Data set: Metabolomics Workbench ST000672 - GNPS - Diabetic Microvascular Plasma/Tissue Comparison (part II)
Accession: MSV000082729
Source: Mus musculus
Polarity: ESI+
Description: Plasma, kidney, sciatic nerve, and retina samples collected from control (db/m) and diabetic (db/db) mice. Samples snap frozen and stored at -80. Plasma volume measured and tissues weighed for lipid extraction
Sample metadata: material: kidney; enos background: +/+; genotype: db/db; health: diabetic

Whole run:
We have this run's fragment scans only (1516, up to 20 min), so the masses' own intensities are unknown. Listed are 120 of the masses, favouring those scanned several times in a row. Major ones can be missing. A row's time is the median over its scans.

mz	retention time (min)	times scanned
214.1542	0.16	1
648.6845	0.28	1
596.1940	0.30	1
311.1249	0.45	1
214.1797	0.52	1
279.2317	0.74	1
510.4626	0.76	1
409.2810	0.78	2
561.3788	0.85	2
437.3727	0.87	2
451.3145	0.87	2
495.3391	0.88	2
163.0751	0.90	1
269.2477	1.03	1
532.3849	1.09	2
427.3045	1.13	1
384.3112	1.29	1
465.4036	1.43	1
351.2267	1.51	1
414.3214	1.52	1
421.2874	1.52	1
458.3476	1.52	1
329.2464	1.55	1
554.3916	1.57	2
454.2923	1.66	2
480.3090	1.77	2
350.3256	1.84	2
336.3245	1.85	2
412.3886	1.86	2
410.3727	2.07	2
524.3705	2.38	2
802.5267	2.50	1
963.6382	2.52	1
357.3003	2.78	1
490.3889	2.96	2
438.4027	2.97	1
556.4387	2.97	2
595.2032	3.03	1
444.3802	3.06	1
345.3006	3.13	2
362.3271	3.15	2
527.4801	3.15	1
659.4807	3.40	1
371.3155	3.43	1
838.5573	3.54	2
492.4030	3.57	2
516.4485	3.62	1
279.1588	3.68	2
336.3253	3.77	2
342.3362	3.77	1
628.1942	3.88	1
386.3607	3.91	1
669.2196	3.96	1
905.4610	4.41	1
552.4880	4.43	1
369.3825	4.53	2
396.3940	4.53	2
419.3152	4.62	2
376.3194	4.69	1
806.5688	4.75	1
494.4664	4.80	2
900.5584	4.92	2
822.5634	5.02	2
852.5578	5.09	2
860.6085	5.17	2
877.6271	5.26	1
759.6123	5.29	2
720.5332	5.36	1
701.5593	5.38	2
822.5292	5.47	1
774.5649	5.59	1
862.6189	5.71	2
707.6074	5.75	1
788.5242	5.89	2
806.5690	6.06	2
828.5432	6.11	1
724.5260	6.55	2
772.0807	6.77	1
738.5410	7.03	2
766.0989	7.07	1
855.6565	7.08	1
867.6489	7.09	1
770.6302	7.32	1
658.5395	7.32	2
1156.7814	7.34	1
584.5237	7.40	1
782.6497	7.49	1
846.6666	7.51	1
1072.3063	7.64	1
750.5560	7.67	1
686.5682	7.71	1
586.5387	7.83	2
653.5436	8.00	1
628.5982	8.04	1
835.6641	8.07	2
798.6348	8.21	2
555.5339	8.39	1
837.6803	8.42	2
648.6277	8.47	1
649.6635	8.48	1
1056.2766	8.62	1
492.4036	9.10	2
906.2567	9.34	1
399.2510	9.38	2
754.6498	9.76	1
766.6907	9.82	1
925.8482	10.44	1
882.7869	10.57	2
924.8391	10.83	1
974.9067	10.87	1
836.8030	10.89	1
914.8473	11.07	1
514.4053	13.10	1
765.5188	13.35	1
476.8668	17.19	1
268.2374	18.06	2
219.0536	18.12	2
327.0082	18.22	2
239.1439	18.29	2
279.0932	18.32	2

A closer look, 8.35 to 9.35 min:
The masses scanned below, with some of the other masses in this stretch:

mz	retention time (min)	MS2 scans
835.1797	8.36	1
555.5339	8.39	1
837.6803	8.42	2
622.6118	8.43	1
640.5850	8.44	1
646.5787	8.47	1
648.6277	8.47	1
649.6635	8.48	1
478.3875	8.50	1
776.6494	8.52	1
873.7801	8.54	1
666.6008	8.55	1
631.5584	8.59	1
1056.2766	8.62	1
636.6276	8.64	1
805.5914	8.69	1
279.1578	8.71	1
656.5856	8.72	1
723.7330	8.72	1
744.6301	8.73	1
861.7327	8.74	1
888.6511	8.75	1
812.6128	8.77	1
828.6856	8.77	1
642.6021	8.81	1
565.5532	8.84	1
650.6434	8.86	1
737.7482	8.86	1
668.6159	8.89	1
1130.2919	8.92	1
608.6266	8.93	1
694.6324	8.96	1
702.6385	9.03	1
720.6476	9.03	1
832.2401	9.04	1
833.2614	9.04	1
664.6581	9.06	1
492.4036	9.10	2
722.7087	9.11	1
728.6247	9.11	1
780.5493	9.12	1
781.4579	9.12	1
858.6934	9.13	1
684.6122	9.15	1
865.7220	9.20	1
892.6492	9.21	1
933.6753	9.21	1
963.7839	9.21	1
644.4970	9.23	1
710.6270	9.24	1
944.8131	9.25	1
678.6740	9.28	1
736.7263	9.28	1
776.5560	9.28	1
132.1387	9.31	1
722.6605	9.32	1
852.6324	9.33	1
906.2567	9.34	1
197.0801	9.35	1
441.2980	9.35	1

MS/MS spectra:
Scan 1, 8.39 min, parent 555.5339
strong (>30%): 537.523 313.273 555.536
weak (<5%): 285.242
The ion is C35H71O4+.
Peak formulas, by exact mass:
  m/z 555.536 precursor
  m/z 537.523 C35H69O3+ (H2O lost)
  m/z 313.273 C19H37O3+
  m/z 285.242 C17H33O3+

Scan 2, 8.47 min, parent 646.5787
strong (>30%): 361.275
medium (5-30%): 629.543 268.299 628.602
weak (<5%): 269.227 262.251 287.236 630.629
Best ion formula, uncertain: C41H76NO4+.
Peak formulas, by exact mass:
  m/z 361.275 C23H37O3+
  m/z 269.227 C20H29+
  m/z 268.299 C18H38N+

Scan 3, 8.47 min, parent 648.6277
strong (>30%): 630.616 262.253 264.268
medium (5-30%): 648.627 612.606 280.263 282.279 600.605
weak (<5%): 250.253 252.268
Lipid: Cer 42:2;O2 (C42H81NO3, [M+H]+).
Peak formulas, by exact mass:
  m/z 648.627 precursor
  m/z 612.606 C42H78NO+ (2 H2O lost)
  m/z 282.279 C18H36NO+
  m/z 280.263 C18H34NO+
  m/z 264.268 C18H34N+
  m/z 262.253 C18H32N+
  m/z 250.253 C17H32N+

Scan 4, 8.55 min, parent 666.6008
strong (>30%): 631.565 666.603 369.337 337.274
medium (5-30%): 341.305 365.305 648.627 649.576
The fragments point to diacylglycerol: DG 18:2_20:0, C41H76O5, [M+NH4]+. Chain lengths come from the fragments; sn-positions and double-bond positions are open.
Peak formulas, by exact mass:
  m/z 666.603 precursor
  m/z 649.576 C41H77O5+ (NH3 lost)
  m/z 631.565 C41H75O4+ (H2O + NH3 lost)
  m/z 369.337 C23H45O3+
  m/z 365.305 C23H41O3+
  m/z 341.305 C21H41O3+
  m/z 337.274 C21H37O3+

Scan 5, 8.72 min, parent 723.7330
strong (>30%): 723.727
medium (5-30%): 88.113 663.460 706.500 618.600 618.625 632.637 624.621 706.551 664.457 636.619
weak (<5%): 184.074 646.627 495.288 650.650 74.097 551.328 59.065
Low-mass fragments fit 88.113 C5H14N+, 74.097 C4H12N+.

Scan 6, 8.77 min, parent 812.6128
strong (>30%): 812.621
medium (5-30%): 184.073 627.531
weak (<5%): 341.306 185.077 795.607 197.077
Fragments are those of a phosphatidylcholine. Mass fits PC 38:3, C46H86NO8P, as [M+H]+.
Peak formulas, by exact mass:
  m/z 812.621 precursor
  m/z 341.306 C21H41O3+
  m/z 184.073 C5H15NO4P+

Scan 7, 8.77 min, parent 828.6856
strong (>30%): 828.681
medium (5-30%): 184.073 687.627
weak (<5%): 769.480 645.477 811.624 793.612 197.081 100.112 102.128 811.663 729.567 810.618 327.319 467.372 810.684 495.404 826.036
Level 3: PC O-40:2 | C48H94NO7P | [M+H]+.
Peak formulas, by exact mass:
  m/z 828.681 precursor
  m/z 811.663 C48H92O7P+ (NH3 lost)
  m/z 687.627 C45H83O4+
  m/z 197.081 C10H13O4+
  m/z 184.073 C5H15NO4P+
  m/z 102.128 C6H16N+
  m/z 100.112 C6H14N+

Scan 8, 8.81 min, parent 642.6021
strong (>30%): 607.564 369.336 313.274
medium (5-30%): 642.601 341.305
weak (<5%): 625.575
Level 3: DG 36:0 | C39H76O5 | [M+NH4]+.
Peak formulas, by exact mass:
  m/z 642.601 precursor
  m/z 625.575 C39H77O5+ (NH3 lost)
  m/z 607.564 C39H75O4+ (H2O + NH3 lost)
  m/z 369.336 C23H45O3+
  m/z 341.305 C21H41O3+
  m/z 313.274 C19H37O3+

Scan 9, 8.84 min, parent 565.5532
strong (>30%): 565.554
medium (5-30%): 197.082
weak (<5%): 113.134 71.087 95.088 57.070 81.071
Low-mass fragments fit 113.134 C8H17+, 81.071 C6H9+, 57.070 C4H9+.

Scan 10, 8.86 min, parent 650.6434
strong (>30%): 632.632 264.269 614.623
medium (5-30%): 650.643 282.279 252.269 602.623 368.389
Level 3: Cer 18:1;O2/24:0 | C42H83NO3 | [M+H]+.
Peak formulas, by exact mass:
  m/z 650.643 precursor
  m/z 632.632 C42H82NO2+ (H2O lost)
  m/z 614.623 C42H80NO+ (2 H2O lost)
  m/z 602.623 C41H80NO+ (CH4O2 lost)
  m/z 368.389 C24H50NO+
  m/z 282.279 C18H36NO+
  m/z 264.269 C18H34N+
  m/z 252.269 C17H34N+

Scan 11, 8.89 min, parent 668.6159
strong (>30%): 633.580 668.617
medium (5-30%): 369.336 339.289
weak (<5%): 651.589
diacylglycerol; DG 18:1_20:0; C41H78O5; [M+NH4]+.
Peak formulas, by exact mass:
  m/z 668.617 precursor
  m/z 633.580 C41H77O4+ (H2O + NH3 lost)
  m/z 369.336 C23H45O3+
  m/z 339.289 C21H39O3+

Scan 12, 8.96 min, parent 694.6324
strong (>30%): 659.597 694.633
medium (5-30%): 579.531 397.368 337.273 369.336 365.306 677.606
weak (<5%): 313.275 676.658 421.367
Lipid: DG 40:2 (C43H80O5, [M+NH4]+).
Peak formulas, by exact mass:
  m/z 694.633 precursor
  m/z 677.606 C43H81O5+ (NH3 lost)
  m/z 659.597 C43H79O4+ (H2O + NH3 lost)
  m/z 397.368 C25H49O3+
  m/z 369.336 C23H45O3+
  m/z 365.306 C23H41O3+
  m/z 337.273 C21H37O3+
  m/z 313.275 C19H37O3+

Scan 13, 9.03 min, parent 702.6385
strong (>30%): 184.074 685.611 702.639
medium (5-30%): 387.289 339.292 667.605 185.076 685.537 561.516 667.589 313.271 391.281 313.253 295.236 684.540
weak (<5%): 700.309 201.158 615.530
Formula candidates: C45H84NO4+ 0.80. The first would be C45H80O4 as [M+NH4]+. If C45H84NO4+: assigned ions: 685.611 C45H81O4+, 667.605 C45H79O3+, 313.253 C22H33O+. Precursor loses H2O + NH3 to 667.605.

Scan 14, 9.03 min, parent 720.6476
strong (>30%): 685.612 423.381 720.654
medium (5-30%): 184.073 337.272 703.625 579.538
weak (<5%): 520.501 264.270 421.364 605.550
Level 3: DG 18:2_24:1 | C45H82O5 | [M+NH4]+.
Peak formulas, by exact mass:
  m/z 720.654 precursor
  m/z 703.625 C45H83O5+ (NH3 lost)
  m/z 685.612 C45H81O4+ (H2O + NH3 lost)
  m/z 579.538 C37H71O4+ (C8H15NO lost)
  m/z 264.270 C18H34N+

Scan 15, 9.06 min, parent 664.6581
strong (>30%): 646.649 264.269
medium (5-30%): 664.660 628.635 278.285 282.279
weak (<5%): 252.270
The fragments point to ceramide: Cer 18:1;O2/25:0, C43H85NO3, [M+H]+.
Peak formulas, by exact mass:
  m/z 664.660 precursor
  m/z 646.649 C43H84NO2+ (H2O lost)
  m/z 282.279 C18H36NO+
  m/z 278.285 C19H36N+
  m/z 264.269 C18H34N+

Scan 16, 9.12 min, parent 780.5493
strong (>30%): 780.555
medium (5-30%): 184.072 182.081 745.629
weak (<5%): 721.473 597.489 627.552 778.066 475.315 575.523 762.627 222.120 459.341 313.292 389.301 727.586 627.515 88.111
Best ion formula, uncertain: C44H79NO8P+.

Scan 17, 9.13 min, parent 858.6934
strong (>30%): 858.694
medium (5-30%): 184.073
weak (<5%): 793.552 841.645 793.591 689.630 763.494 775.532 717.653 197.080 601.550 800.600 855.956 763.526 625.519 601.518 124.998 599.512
Level 3: PC 41:1 | C49H96NO8P | [M+H]+.
Peak formulas, by exact mass:
  m/z 858.694 precursor
  m/z 717.653 C43H90O5P+ (C6H7NO3 lost)
  m/z 625.519 C34H74O7P+
  m/z 184.073 C5H15NO4P+

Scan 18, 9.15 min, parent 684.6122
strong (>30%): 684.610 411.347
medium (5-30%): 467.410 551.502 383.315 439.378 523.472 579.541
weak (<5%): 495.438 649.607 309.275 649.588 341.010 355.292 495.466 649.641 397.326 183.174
triacylglycerol; TG 38:0; C41H78O6; [M+NH4]+.
Peak formulas, by exact mass:
  m/z 684.610 precursor
  m/z 579.541 C40H69NO+•
  m/z 551.502 C35H67O4+ (C6H15NO2 lost)
  m/z 523.472 C33H63O4+ (C8H19NO2 lost)
  m/z 467.410 C29H55O4+
  m/z 439.378 C27H51O4+
  m/z 411.347 C25H47O4+
  m/z 383.315 C23H43O4+

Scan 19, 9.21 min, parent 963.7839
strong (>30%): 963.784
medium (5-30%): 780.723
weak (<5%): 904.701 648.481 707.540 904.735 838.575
Ion C55H109N2NaO7P+, likely [M+Na]+ of C55H109N2O7P; structure open.
Peak formulas, by exact mass:
  m/z 963.784 precursor
  m/z 707.540 C40H77NaO6P+
Possible structures for C55H109N2O7P [M+Na]+ (probability):
  CCCCCCCCCCCCCC=CC(OC(=O)CCCCCCCCCCCCCCC)C(COP(=O)([O-])OCC[N+](C)(C)C)NC(=O)CCCCCCCCCCCCCCC 0.10
  none of these 0.90

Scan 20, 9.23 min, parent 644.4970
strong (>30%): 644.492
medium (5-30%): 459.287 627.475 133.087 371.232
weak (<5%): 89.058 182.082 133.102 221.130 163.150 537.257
Precursor loses NH3 to 627.475. Low-mass fragments fit 133.102 C10H13+, 133.087 C6H13O3+. Possible markers: 133.087 (polyethylene glycol unit).

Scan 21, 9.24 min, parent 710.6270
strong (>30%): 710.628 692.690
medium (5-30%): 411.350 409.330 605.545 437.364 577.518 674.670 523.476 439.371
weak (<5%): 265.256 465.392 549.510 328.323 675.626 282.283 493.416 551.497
Level 3: TG 40:1 | C43H80O6 | [M+NH4]+.
Peak formulas, by exact mass:
  m/z 710.628 precursor
  m/z 577.518 C37H69O4+ (C6H15NO2 lost)
  m/z 523.476 C33H63O4+ (C10H21NO2 lost)
  m/z 437.364 C27H49O4+
  m/z 411.350 C25H47O4+
  m/z 409.330 C25H45O4+
  m/z 328.323 C20H42NO2+

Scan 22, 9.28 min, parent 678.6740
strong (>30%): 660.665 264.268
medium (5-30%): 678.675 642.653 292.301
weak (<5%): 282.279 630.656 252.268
The fragments point to ceramide: Cer 18:1;O2/26:0, C44H87NO3, [M+H]+.
Peak formulas, by exact mass:
  m/z 678.675 precursor
  m/z 660.665 C44H86NO2+ (H2O lost)
  m/z 642.653 C44H84NO+ (2 H2O lost)
  m/z 292.301 C20H38N+
  m/z 282.279 C18H36NO+
  m/z 264.268 C18H34N+

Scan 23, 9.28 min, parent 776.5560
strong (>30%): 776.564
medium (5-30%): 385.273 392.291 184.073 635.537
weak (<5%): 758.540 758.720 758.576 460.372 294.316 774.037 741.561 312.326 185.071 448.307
The ion is C45H79NO7P+.
Peak formulas, by exact mass:
  m/z 776.564 precursor
  m/z 392.291 C24H40O4+•
  m/z 312.326 C20H42NO+
  m/z 294.316 C20H40N+
  m/z 184.073 C5H15NO4P+

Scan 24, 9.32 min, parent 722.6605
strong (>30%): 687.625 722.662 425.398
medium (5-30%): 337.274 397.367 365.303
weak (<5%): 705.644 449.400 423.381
[M+NH4]+ of DG 18:2_24:0, C45H84O5 (rule-based lipid annotation).
Peak formulas, by exact mass:
  m/z 722.662 precursor
  m/z 705.644 C45H85O5+ (NH3 lost)
  m/z 449.400 C29H53O3+
  m/z 425.398 C27H53O3+
  m/z 397.367 C25H49O3+
  m/z 337.274 C21H37O3+

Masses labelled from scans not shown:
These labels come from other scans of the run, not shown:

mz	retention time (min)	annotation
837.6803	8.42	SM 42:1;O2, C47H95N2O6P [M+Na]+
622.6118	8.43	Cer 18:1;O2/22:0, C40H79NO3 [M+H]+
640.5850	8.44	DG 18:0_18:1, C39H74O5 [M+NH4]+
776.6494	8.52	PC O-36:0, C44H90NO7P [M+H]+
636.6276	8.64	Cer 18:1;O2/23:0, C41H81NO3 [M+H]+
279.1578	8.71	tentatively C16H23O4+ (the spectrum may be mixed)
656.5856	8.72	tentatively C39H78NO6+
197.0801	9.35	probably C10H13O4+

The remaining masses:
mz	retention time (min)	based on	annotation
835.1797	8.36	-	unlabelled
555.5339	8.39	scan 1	C35H71O4+
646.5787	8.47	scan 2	tentatively C41H76NO4+
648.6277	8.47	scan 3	Cer 42:2;O2, C42H81NO3 [M+H]+
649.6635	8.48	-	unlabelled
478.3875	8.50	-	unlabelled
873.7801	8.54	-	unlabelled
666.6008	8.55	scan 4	DG 18:2_20:0, C41H76O5 [M+NH4]+
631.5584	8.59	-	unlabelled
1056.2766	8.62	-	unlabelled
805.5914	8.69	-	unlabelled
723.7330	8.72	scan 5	unlabelled
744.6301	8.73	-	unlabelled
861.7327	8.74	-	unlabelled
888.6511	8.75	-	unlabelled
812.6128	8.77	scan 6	PC 38:3, C46H86NO8P [M+H]+
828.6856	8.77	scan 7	PC O-40:2, C48H94NO7P [M+H]+
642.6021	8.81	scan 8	DG 36:0, C39H76O5 [M+NH4]+
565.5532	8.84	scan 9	unlabelled
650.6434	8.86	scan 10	Cer 18:1;O2/24:0, C42H83NO3 [M+H]+
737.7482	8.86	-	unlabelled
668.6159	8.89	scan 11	DG 18:1_20:0, C41H78O5 [M+NH4]+
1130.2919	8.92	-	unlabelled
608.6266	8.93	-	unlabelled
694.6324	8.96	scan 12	DG 40:2, C43H80O5 [M+NH4]+
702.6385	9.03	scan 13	unlabelled
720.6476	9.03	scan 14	DG 18:2_24:1, C45H82O5 [M+NH4]+
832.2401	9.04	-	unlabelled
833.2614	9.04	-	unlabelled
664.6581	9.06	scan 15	Cer 18:1;O2/25:0, C43H85NO3 [M+H]+
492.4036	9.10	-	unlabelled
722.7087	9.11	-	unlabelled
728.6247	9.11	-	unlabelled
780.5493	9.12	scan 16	tentatively C44H79NO8P+
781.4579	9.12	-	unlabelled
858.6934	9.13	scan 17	PC 41:1, C49H96NO8P [M+H]+
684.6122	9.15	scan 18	TG 38:0, C41H78O6 [M+NH4]+
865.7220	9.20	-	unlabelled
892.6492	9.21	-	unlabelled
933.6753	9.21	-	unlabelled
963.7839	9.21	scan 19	probably C55H109N2O7P [M+Na]+
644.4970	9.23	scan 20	unlabelled
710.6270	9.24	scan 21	TG 40:1, C43H80O6 [M+NH4]+
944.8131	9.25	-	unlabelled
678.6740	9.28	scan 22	Cer 18:1;O2/26:0, C44H87NO3 [M+H]+
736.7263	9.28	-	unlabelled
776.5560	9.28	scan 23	C45H79NO7P+
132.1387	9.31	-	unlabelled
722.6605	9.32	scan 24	DG 18:2_24:0, C45H84O5 [M+NH4]+
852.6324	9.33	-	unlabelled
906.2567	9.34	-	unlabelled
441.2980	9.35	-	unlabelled